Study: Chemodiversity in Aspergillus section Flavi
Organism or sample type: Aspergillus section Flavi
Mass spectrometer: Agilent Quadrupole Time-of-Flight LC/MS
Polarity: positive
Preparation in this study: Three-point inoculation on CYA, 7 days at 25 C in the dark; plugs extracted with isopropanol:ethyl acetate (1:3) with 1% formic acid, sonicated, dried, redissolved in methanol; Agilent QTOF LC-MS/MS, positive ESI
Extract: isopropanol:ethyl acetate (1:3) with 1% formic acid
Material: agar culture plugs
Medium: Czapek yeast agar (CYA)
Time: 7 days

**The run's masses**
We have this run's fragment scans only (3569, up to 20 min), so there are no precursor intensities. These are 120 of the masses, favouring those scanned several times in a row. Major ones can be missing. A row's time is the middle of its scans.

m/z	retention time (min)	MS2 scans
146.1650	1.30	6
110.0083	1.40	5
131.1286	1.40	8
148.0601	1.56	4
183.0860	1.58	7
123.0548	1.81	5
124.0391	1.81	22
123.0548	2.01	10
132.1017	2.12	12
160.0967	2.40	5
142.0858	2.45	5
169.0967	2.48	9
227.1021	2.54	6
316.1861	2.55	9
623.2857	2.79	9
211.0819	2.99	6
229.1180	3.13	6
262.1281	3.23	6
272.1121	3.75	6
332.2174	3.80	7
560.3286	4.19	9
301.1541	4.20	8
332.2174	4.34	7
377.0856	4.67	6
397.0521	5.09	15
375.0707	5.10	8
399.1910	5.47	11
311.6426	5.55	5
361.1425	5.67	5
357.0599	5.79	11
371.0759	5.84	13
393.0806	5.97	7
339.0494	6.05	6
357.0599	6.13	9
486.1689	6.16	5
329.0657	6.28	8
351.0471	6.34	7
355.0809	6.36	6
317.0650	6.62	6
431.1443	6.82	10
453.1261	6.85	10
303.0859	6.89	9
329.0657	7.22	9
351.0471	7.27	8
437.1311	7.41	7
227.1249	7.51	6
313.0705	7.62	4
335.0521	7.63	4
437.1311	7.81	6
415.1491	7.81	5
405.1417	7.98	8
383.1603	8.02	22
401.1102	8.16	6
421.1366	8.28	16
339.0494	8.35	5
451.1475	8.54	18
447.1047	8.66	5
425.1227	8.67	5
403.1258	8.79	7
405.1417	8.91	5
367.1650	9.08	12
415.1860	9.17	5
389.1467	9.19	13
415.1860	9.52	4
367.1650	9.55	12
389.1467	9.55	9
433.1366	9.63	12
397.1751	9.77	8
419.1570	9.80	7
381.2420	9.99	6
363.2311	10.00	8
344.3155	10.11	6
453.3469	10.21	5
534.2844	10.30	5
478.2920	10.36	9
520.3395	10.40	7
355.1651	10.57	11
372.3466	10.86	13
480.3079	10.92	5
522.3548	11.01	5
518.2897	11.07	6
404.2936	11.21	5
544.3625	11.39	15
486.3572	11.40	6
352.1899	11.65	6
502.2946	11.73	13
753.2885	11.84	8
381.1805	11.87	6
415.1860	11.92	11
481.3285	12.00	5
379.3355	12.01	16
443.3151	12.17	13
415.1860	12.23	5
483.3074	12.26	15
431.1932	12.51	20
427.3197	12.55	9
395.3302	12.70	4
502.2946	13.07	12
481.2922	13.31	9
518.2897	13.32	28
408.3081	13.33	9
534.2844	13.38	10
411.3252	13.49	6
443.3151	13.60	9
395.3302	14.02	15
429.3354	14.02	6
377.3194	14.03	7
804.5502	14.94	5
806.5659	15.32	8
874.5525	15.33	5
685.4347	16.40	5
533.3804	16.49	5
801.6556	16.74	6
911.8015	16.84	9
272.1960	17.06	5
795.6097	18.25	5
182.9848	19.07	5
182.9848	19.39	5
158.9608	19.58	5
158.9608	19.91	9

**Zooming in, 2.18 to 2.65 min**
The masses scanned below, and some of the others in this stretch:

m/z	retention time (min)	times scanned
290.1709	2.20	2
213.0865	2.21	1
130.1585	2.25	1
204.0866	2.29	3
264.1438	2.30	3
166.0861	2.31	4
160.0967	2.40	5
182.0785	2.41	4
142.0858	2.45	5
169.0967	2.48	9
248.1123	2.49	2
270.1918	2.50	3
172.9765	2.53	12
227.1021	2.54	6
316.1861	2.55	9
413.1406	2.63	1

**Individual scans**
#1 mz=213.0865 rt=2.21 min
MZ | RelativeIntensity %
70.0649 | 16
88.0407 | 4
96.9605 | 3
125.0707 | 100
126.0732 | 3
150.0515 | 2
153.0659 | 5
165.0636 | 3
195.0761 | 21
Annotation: [M+H]+ of C9H12N2O4; a weak lead is O=C(O)CC1NC(=O)C2CCCN2C1=O or something close to it.
Assigned peaks: 70.0649 C4H8N+ (loss of C5H5NO4) | 125.0707 C6H9N2O+ (loss of C3H4O3) | 153.0659 C7H9N2O2+ (loss of C2H4O2) | 195.0761 C9H11N2O3+ (loss of H2O)

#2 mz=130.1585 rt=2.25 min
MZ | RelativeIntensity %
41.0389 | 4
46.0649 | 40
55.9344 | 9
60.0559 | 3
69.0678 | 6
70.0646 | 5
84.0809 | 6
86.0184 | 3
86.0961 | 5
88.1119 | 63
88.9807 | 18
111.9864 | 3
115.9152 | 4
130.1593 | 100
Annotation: Tentative composition C8H20N+. This spectrum alone may not be enough to confirm it.
Assigned peaks: 41.0389 C3H5+ | 46.0649 C2H8N+ (loss of C6H12) | 86.0961 C5H12N+ (loss of C3H8) | 88.1119 C5H14N+ (loss of C3H6) | 130.1593 C8H20N+ precursor

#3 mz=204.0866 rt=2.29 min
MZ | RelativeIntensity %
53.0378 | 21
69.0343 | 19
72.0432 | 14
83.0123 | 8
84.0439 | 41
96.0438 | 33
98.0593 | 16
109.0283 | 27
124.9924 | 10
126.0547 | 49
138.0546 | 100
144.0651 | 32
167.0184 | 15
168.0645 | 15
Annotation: Likely N-acetylglucosamine, CC(=O)NC1C(O)OC(CO)C(O)C1O or a close isomer (C8H15NO6, [M+H-H2O]+).
Assigned peaks: 53.0378 C4H5+ (loss of C4H9NO5) | 72.0432 C3H6NO+ (loss of C5H8O4) | 83.0123 C4H3O2+ (loss of C4H11NO3) | 84.0439 C4H6NO+ (loss of C4H8O4) | 96.0438 C5H6NO+ (loss of C3H8O4) | 98.0593 C5H8NO+ (loss of C3H6O4) | 109.0283 C6H5O2+ | 126.0547 C6H8NO2+ (loss of C2H6O3) | 138.0546 C7H8NO2+ | 144.0651 C6H10NO3+ (loss of C2H4O2) | 168.0645 C8H10NO3+ (loss of 2 H2O)
Candidates for C8H15NO6 [M+H-H2O]+, with the chance of each: N-acetylglucosamine, CC(=O)NC1C(O)OC(CO)C(O)C1O (44%) | N-Acetyl-D-Mannosamine, CC(=O)NC(C=O)C(O)C(O)C(O)CO (5%) | none of these (51%)

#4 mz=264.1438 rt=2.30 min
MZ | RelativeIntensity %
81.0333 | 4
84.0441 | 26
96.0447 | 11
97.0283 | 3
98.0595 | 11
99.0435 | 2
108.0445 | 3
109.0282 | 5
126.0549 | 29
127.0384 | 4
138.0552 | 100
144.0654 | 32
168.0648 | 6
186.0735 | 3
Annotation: C11H22NO6+; most likely C11H21NO6 as [M+H]+. No structure assigned.
Assigned peaks: 84.0441 C4H6NO+ (loss of C7H16O5) | 96.0447 C5H6NO+ | 98.0595 C5H8NO+ (loss of C6H14O5) | 109.0282 C6H5O2+ | 126.0549 C6H8NO2+ | 127.0384 C6H7O3+ | 138.0552 C7H8NO2+ | 144.0654 C6H10NO3+ (loss of C5H12O3) | 168.0648 C8H10NO3+
Candidates for C11H21NO6 [M+H]+, with the chance of each: CC(=O)NC1C(OC(C)C)OC(CO)C(O)C1O (25%) | CCCOC1OC(CO)C(O)C(O)C1NC(C)=O (12%) | none of these (63%)

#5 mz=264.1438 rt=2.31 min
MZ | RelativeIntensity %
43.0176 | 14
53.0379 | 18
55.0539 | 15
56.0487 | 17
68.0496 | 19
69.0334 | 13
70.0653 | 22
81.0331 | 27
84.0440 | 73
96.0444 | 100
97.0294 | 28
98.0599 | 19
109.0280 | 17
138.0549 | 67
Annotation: C11H22NO6+; most likely C11H21NO6 as [M+H]+. No structure assigned. Class: Organooxygen compounds.
Assigned peaks: 43.0176 C2H3O+ | 53.0379 C4H5+ | 55.0539 C4H7+ | 56.0487 C3H6N+ | 68.0496 C4H6N+ (loss of C7H16O6) | 69.0334 C4H5O+ (loss of C7H17NO5) | 70.0653 C4H8N+ (loss of C7H14O6) | 81.0331 C5H5O+ | 84.0440 C4H6NO+ (loss of C7H16O5) | 96.0444 C5H6NO+ | 98.0599 C5H8NO+ (loss of C6H14O5) | 109.0280 C6H5O2+ | 138.0549 C7H8NO2+
Candidates for C11H21NO6 [M+H]+, with the chance of each: CC(=O)NC1C(OC(C)C)OC(CO)C(O)C1O (11%) | CCCOC1OC(CO)C(O)C(O)C1NC(C)=O (7%) | CC(=O)NC1C(O)OC(CO)C(O)C1OC(C)C (4%) | none of these (78%)

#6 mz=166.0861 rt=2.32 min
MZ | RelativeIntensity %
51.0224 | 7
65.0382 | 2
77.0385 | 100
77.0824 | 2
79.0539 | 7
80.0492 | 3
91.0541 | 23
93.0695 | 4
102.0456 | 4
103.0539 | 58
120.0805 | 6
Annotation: Level 2: Phenylalanine | C9H11NO2 | [M+H]+ | NC(Cc1ccccc1)C(=O)O.
Assigned peaks: 51.0224 C4H3+ (loss of C5H9NO2) | 65.0382 C5H5+ (loss of C4H7NO2) | 77.0385 C6H5+ phenyl | 79.0539 C6H7+ (*c1ccccc1) | 91.0541 C7H7+ benzyl/tropylium | 93.0695 C7H9+ (*Cc1ccccc1) | 103.0539 C8H7+ (loss of CH5NO2) | 120.0805 C8H10N+ phenylalanine immonium

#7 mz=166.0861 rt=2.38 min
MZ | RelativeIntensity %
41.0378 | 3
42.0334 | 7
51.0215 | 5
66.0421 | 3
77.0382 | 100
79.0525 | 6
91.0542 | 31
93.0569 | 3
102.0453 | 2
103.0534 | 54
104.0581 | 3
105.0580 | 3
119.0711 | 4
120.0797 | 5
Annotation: Putatively Phenylalanine (C9H11NO2, [M+H]+): OC(=O)C(N)Cc1ccccc1.
Assigned peaks: 42.0334 C2H4N+ (loss of C7H8O2) | 77.0382 C6H5+ phenyl | 91.0542 C7H7+ benzyl/tropylium | 103.0534 C8H7+ (loss of CH5NO2) | 120.0797 C8H10N+ phenylalanine immonium

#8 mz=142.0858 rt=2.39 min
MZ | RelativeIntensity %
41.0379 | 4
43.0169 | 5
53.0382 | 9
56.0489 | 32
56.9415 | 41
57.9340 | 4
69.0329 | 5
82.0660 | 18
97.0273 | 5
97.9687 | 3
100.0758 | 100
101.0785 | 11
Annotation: Composition C7H12NO2+; not identified further. A better scan would help confirm this.
Assigned peaks: 41.0379 C3H5+ (loss of C4H7NO2) | 43.0169 C2H3O+ (loss of C5H9NO) | 53.0382 C4H5+ (loss of C3H7NO2) | 56.0489 C3H6N+ (loss of C4H6O2) | 69.0329 C4H5O+ (loss of C3H7NO) | 97.0273 C5H5O2+ (loss of C2H7N) | 100.0758 C5H10NO+ (loss of C2H2O)

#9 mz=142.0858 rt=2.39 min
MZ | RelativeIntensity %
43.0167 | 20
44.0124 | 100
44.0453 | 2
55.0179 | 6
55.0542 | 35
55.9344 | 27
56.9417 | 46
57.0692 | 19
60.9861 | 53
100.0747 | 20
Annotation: C7H12NO2+; most likely C7H11NO2 as [M+H]+. No structure assigned.
Assigned peaks: 44.0124 CH2NO+ (loss of C6H10O) | 55.0179 C3H3O+ (loss of C4H9NO) | 55.0542 C4H7+ (loss of C3H5NO2) | 57.0692 C4H9+ (loss of C3H3NO2) | 100.0747 C5H10NO+ (loss of C2H2O)
Candidates for C7H11NO2 [M+H]+, with the chance of each: 1-acetylpiperidin-2-one, CC(=O)N1CCCCC1=O (34%) | none of these (66%)

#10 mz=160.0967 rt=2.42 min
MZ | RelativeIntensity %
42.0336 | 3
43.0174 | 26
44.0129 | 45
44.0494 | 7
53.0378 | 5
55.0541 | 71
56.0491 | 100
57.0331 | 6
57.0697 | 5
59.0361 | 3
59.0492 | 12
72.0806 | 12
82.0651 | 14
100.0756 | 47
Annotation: [M+H]+ of C7H13NO3, probably C2:0 N-Acyl 5-aminovaleric acid, CC(=O)NCCCCC(=O)O.
Assigned peaks: 43.0174 C2H3O+ (loss of C5H11NO2) | 44.0129 CH2NO+ (loss of C6H12O2) | 44.0494 C2H6N+ (loss of C5H8O3) | 53.0378 C4H5+ (loss of C3H9NO3) | 55.0541 C4H7+ (loss of C3H7NO3) | 56.0491 C3H6N+ (loss of C4H8O3) | 57.0331 C3H5O+ (loss of C4H9NO2) | 57.0697 C4H9+ (loss of C3H5NO3) | 59.0492 C3H7O+ (loss of C4H7NO2) | 72.0806 C4H10N+ (loss of C3H4O3) | 82.0651 C5H8N+ (loss of C2H6O3) | 100.0756 C5H10NO+ (*CCCNC(C)=O)
Candidates for C7H13NO3 [M+H]+, with the chance of each: C2:0 N-Acyl 5-aminovaleric acid, CC(=O)NCCCCC(=O)O (77%) | none of these (23%)

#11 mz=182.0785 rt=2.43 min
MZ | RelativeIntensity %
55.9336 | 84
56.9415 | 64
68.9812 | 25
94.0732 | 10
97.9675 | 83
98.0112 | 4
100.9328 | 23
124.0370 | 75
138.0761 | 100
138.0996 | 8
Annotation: Comes out with scan 10, and together they fit one molecule, C7H13NO3, as [M+H]+ there and [M+Na]+ here. That would make the ion C7H13NNaO3+.

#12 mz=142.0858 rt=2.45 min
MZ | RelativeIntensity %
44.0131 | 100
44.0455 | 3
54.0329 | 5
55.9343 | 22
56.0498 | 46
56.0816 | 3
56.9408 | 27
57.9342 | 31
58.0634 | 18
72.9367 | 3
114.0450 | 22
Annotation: Composition C7H12NO2+; not identified further.
Assigned peaks: 44.0131 CH2NO+ (loss of C6H10O) | 54.0329 C3H4N+ (loss of C4H8O2) | 56.0498 C3H6N+ (loss of C4H6O2)

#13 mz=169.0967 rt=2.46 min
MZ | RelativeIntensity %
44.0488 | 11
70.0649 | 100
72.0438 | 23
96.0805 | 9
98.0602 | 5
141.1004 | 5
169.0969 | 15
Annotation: Tentatively Cyclo(-Ala-Pro), CC1N=C(O)C2CCCN2C1=O (C8H12N2O2, [M+H]+). Class: Carboxylic acids and derivatives.
Assigned peaks: 44.0488 C2H6N+ (loss of C6H7NO2) | 70.0649 C4H8N+ (loss of C4H5NO2) | 72.0438 C3H6NO+ (loss of C5H7NO) | 96.0805 C6H10N+ (loss of C2H3NO2) | 98.0602 C5H8NO+ (loss of C3H5NO) | 169.0969 C8H13N2O2+ precursor
Candidates for C8H12N2O2 [M+H]+, with the chance of each: Cyclo(-Ala-Pro), CC1N=C(O)C2CCCN2C1=O (67%) | none of these (33%)

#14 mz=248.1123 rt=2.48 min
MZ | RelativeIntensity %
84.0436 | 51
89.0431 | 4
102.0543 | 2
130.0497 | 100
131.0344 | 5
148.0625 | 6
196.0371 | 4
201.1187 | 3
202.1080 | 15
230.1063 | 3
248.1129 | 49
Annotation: C10H18NO6+; most likely C10H17NO6 as [M+H]+. No structure assigned.
Assigned peaks: 84.0436 C4H6NO+ (loss of C6H12O5) | 130.0497 C5H8NO3+ (loss of C5H10O3) | 131.0344 C5H7O4+ (loss of C5H11NO2) | 248.1129 C10H18NO6+ precursor
Candidates for C10H17NO6 [M+H]+, with the chance of each: 2-[(2-methylpropan-2-yl)oxycarbonylamino]pentanedioic acid, CC(C)(C)OC(=O)NC(CCC(=O)O)C(=O)O (13%) | 2-(butoxycarbonylamino)pentanedioic acid, CCCCOC(=O)NC(CCC(=O)O)C(=O)O (7%) | none of these (80%)

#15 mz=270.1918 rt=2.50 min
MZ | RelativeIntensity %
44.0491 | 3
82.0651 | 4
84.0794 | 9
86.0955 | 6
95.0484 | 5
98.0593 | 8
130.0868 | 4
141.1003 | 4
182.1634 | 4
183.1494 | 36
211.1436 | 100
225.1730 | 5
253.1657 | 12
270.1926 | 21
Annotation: [M+H]+ of C12H23N5O2; a weak lead is cyclo(L-Leu-Arg), CC(C)CC1NC(=O)C(CCCNC(=N)N)NC1=O or something close to it.
Assigned peaks: 86.0955 C5H12N+ (loss of C7H12N4O2) | 95.0484 C6H7O+ (loss of C6H17N5O) | 98.0593 C5H8NO+ (loss of C7H16N4O) | 130.0868 C6H12NO2+ (loss of C6H12N4) | 183.1494 C10H19N2O+ (loss of C2H5N3O) | 211.1436 C11H19N2O2+ (loss of CH5N3) | 253.1657 C12H21N4O2+ (loss of NH3) | 270.1926 C12H24N5O2+ precursor
Candidates for C12H23N5O2 [M+H]+, with the chance of each: cyclo(L-Leu-Arg), CC(C)CC1NC(=O)C(CCCNC(=N)N)NC1=O (36%) | CCC(C)C1NC(=O)C(CCCNC(=N)N)NC1=O (in silico) (8%) | none of these (56%)

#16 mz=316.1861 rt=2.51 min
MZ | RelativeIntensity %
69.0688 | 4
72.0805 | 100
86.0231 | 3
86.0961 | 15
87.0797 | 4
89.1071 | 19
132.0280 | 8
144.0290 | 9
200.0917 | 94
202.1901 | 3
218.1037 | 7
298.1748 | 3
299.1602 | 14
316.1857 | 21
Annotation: C14H26N3O5+; most likely C14H25N3O5 as [M+H]+. No structure assigned.
Assigned peaks: 72.0805 C4H10N+ | 86.0961 C5H12N+ | 89.1071 C4H13N2+ | 132.0280 C4H6NO4+ (loss of C10H20N2O) | 144.0290 C5H6NO4+ (loss of C9H20N2O) | 200.0917 C9H14NO4+ (loss of C5H12N2O) | 299.1602 C14H23N2O5+ (loss of NH3) | 316.1857 C14H26N3O5+ precursor
Candidates for C14H25N3O5 [M+H]+, with the chance of each: CC(C)CC(NC(=O)C1OC1C(=O)O)C(=O)NCCCCN (37%) | CCC(C)C(NC(=O)C1OC1C(=O)O)C(=O)NCCCCN (11%) | none of these (52%)

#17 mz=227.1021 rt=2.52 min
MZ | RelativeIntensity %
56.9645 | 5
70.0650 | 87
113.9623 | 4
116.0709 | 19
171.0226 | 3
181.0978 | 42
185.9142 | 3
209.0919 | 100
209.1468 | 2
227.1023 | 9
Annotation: C10H15N2O4+; most likely C10H14N2O4 as [M+H]+. No structure assigned.
Assigned peaks: 70.0650 C4H8N+ (loss of C6H7NO4) | 116.0709 C5H10NO2+ (loss of C5H5NO2) | 209.0919 C10H13N2O3+ (loss of H2O) | 227.1023 C10H15N2O4+ precursor

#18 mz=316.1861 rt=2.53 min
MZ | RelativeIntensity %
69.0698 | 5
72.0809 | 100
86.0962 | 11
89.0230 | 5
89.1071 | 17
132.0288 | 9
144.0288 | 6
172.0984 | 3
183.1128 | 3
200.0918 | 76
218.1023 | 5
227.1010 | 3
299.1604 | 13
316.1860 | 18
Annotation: Composition C14H26N3O5+; not identified further.
Assigned peaks: 69.0698 C5H9+ | 72.0809 C4H10N+ | 86.0962 C5H12N+ | 89.0230 C3H5O3+ | 89.1071 C4H13N2+ | 132.0288 C4H6NO4+ (loss of C10H20N2O) | 144.0288 C5H6NO4+ (loss of C9H20N2O) | 200.0918 C9H14NO4+ (loss of C5H12N2O) | 218.1023 C9H16NO5+ (loss of C5H10N2) | 299.1604 C14H23N2O5+ (loss of NH3) | 316.1860 C14H26N3O5+ precursor

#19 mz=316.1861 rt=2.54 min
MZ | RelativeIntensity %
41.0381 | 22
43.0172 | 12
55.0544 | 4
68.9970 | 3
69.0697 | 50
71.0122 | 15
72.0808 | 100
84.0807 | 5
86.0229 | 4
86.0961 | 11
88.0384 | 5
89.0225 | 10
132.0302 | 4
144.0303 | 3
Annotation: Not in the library, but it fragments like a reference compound (CC(C)CCNC(=O)C(CC(C)C)NC(=O)C1OC1C(=O)O) offset by +0.9952 = +N -CH. Formula C14H25N3O5, [M+H]+. The link is tentative.
Assigned peaks: 41.0381 C3H5+ | 43.0172 C2H3O+ | 68.9970 C3HO2+ | 69.0697 C5H9+ | 71.0122 C3H3O2+ | 72.0808 C4H10N+ | 84.0807 C5H10N+ | 86.0229 C3H4NO2+ | 86.0961 C5H12N+ | 88.0384 C3H6NO2+ | 89.0225 C3H5O3+

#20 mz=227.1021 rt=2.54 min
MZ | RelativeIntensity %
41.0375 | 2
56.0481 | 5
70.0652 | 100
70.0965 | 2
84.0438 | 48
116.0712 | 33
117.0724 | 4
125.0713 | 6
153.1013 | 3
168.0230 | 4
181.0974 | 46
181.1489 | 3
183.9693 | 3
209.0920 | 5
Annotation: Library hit: PyroGlu-Pro; C10H14N2O4; [M+H]+; O=C1CCC(C(=O)N2CCCC2C(=O)O)N1.
Assigned peaks: 70.0652 C4H8N+ pyrrolinium (proline/pyrrolidine immonium) | 84.0438 C4H6NO+ (*C1CCC(=O)N1) | 116.0712 C5H10NO2+ (loss of C5H5NO2) | 125.0713 C6H9N2O+ (loss of C4H6O3) | 153.1013 C8H13N2O+ (loss of C2H2O3) | 181.0974 C9H13N2O2+ (loss of CH2O2) | 209.0920 C10H13N2O3+ (loss of H2O)

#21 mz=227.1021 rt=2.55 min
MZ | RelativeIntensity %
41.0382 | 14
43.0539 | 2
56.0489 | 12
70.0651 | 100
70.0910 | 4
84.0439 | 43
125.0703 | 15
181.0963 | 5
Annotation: C10H15N2O4+; most likely C10H14N2O4 as [M+H]+. No structure assigned.
Assigned peaks: 41.0382 C3H5+ (loss of C7H10N2O4) | 56.0489 C3H6N+ (loss of C7H9NO4) | 70.0651 C4H8N+ (loss of C6H7NO4) | 84.0439 C4H6NO+ (loss of C6H9NO3) | 125.0703 C6H9N2O+ (loss of C4H6O3) | 181.0963 C9H13N2O2+ (loss of CH2O2)
Candidates for C10H14N2O4 [M+H]+, with the chance of each: Cyclo(Pro-Glu), O=C(O)CCC1NC(=O)C2CCCN2C1=O (42%) | none of these (58%)

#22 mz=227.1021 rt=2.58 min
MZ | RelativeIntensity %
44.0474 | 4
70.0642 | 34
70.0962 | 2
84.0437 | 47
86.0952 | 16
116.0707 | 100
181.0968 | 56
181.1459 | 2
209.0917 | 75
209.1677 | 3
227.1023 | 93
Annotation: C10H14N2O4, seen as [M+H]+. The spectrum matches PyroGlu-Pro, O=C1CCC(C(=O)N2CCCC2C(=O)O)N1 (MSI level 2).
Assigned peaks: 70.0642 C4H8N+ pyrrolinium (proline/pyrrolidine immonium) | 84.0437 C4H6NO+ (*C1CCC(=O)N1) | 86.0952 C5H12N+ (loss of C5H3NO4) | 116.0707 C5H10NO2+ (loss of C5H5NO2) | 181.0968 C9H13N2O2+ (loss of CH2O2) | 209.0917 C10H13N2O3+ (loss of H2O) | 227.1023 C10H15N2O4+ precursor

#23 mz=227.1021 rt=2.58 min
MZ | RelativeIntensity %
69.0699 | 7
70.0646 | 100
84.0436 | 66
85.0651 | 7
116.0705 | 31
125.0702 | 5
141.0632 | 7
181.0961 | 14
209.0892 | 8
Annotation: [M+H]+, C10H14N2O4, N1(C(=O)C2CCC(=O)N2)CCCC1C(=O)O, PyroGlu-Pro [level 2].
Assigned peaks: 70.0646 C4H8N+ pyrrolinium (proline/pyrrolidine immonium) | 84.0436 C4H6NO+ (*C1CCC(=O)N1) | 116.0705 C5H10NO2+ (loss of C5H5NO2) | 125.0702 C6H9N2O+ (loss of C4H6O3) | 181.0961 C9H13N2O2+ (loss of CH2O2)

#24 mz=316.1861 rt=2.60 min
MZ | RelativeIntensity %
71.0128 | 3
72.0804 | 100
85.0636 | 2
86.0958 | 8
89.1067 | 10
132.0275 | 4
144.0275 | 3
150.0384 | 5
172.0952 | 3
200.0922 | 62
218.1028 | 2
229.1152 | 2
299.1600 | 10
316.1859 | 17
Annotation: C14H26N3O5+; most likely C14H25N3O5 as [M+H]+. No structure assigned.
Assigned peaks: 72.0804 C4H10N+ | 86.0958 C5H12N+ | 89.1067 C4H13N2+ | 150.0384 C4H8NO5+ (loss of C10H18N2) | 200.0922 C9H14NO4+ (loss of C5H12N2O) | 299.1600 C14H23N2O5+ (loss of NH3) | 316.1859 C14H26N3O5+ precursor
Candidates for C14H25N3O5 [M+H]+, with the chance of each: CC(C)CC(NC(=O)C1OC1C(=O)O)C(=O)NCCCCN (37%) | CCC(C)C(NC(=O)C1OC1C(=O)O)C(=O)NCCCCN (11%) | none of these (52%)

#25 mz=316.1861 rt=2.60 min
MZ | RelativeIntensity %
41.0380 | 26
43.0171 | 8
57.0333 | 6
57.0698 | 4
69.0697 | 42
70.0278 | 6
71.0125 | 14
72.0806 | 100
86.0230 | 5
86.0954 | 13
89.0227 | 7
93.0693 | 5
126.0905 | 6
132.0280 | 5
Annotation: C14H26N3O5+; most likely C14H25N3O5 as [M+H]+. No structure assigned. Class: Carboxylic acids and derivatives.
Assigned peaks: 41.0380 C3H5+ | 43.0171 C2H3O+ | 57.0333 C3H5O+ | 57.0698 C4H9+ | 69.0697 C5H9+ | 70.0278 C3H4NO+ | 71.0125 C3H3O2+ | 72.0806 C4H10N+ | 86.0230 C3H4NO2+ | 86.0954 C5H12N+ | 89.0227 C3H5O3+ | 93.0693 C7H9+ | 126.0905 C7H12NO+ (loss of C7H14N2O4) | 132.0280 C4H6NO4+ (loss of C10H20N2O)
Candidates for C14H25N3O5 [M+H]+, with the chance of each: CC(C)CC(NC(=O)C1OC1C(=O)O)C(=O)NCCCCN (44%) | CCC(C)C(NC(=O)C1OC1C(=O)O)C(=O)NCCCCN (26%) | none of these (30%)

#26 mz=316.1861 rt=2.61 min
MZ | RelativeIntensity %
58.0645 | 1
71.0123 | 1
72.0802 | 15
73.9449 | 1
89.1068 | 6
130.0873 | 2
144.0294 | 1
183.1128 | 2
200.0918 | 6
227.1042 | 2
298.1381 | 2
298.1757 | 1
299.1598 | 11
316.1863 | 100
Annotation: C14H26N3O5+; most likely C14H25N3O5 as [M+H]+. No structure assigned.
Assigned peaks: 58.0645 C3H8N+ | 71.0123 C3H3O2+ | 72.0802 C4H10N+ | 89.1068 C4H13N2+ | 144.0294 C5H6NO4+ (loss of C9H20N2O) | 183.1128 C9H15N2O2+ (loss of C5H11NO3) | 200.0918 C9H14NO4+ (loss of C5H12N2O) | 298.1757 C14H24N3O4+ (loss of H2O) | 299.1598 C14H23N2O5+ (loss of NH3) | 316.1863 C14H26N3O5+ precursor
Candidates for C14H25N3O5 [M+H]+, with the chance of each: CC(C)CC(NC(=O)C1OC1C(=O)O)C(=O)NCCCCN (37%) | CCC(C)C(NC(=O)C1OC1C(=O)O)C(=O)NCCCCN (11%) | none of these (52%)

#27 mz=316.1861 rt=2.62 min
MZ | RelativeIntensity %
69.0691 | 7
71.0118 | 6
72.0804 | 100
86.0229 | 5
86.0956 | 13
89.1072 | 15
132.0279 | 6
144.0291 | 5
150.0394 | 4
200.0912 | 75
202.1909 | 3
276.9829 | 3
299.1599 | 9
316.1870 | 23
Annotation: C14H26N3O5+; most likely C14H25N3O5 as [M+H]+. No structure assigned.
Assigned peaks: 69.0691 C5H9+ | 71.0118 C3H3O2+ | 72.0804 C4H10N+ | 86.0229 C3H4NO2+ | 86.0956 C5H12N+ | 89.1072 C4H13N2+ | 132.0279 C4H6NO4+ (loss of C10H20N2O) | 144.0291 C5H6NO4+ (loss of C9H20N2O) | 200.0912 C9H14NO4+ (loss of C5H12N2O) | 299.1599 C14H23N2O5+ (loss of NH3) | 316.1870 C14H26N3O5+ precursor
Candidates for C14H25N3O5 [M+H]+, with the chance of each: CC(C)CC(NC(=O)C1OC1C(=O)O)C(=O)NCCCCN (37%) | CCC(C)C(NC(=O)C1OC1C(=O)O)C(=O)NCCCCN (11%) | none of these (52%)

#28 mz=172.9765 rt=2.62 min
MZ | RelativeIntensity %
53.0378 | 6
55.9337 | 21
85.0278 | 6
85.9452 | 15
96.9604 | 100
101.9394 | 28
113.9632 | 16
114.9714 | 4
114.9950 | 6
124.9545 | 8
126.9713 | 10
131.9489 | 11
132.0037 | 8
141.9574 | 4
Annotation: Likely inorganic or metal-containing ion.

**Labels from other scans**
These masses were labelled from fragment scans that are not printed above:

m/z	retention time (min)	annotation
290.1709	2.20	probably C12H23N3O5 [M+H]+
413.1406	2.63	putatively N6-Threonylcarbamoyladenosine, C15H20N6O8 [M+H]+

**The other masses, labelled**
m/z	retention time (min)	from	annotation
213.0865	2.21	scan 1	tentatively O=C(O)CC1NC(=O)C2CCCN2C1=O or an isomer, C9H12N2O4 [M+H]+
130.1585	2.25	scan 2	tentatively C8H20N+
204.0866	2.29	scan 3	likely N-acetylglucosamine or an isomer, C8H15NO6 [M+H-H2O]+
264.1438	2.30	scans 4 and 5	probably C11H21NO6 [M+H]+
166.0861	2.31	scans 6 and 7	putatively Phenylalanine, C9H11NO2 [M+H]+
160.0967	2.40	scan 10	likely C2:0 N-Acyl 5-aminovaleric acid, C7H13NO3 [M+H]+
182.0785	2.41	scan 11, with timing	probably [M+Na]+ of the molecule that gives 160.0967 (likely C2:0 N-Acyl 5-aminovaleric acid)
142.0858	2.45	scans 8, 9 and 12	probably C7H11NO2 [M+H]+
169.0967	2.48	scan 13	tentatively Cyclo(-Ala-Pro), C8H12N2O2 [M+H]+
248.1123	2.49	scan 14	probably C10H17NO6 [M+H]+
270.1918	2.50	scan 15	tentatively cyclo(L-Leu-Arg) or an isomer, C12H23N5O2 [M+H]+
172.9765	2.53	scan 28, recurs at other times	probably an inorganic or metal-containing ion (perhaps background, or a peak's tail)
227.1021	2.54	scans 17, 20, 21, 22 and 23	putatively PyroGlu-Pro, C10H14N2O4 [M+H]+
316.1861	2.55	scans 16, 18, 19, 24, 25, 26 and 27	probably C14H25N3O5 [M+H]+

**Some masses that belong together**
- At 2.40 min, 2 masses probably come from one molecule, likely C2:0 N-Acyl 5-aminovaleric acid (C7H13NO3): 160.0967 [M+H]+ and 182.0785 [M+Na]+.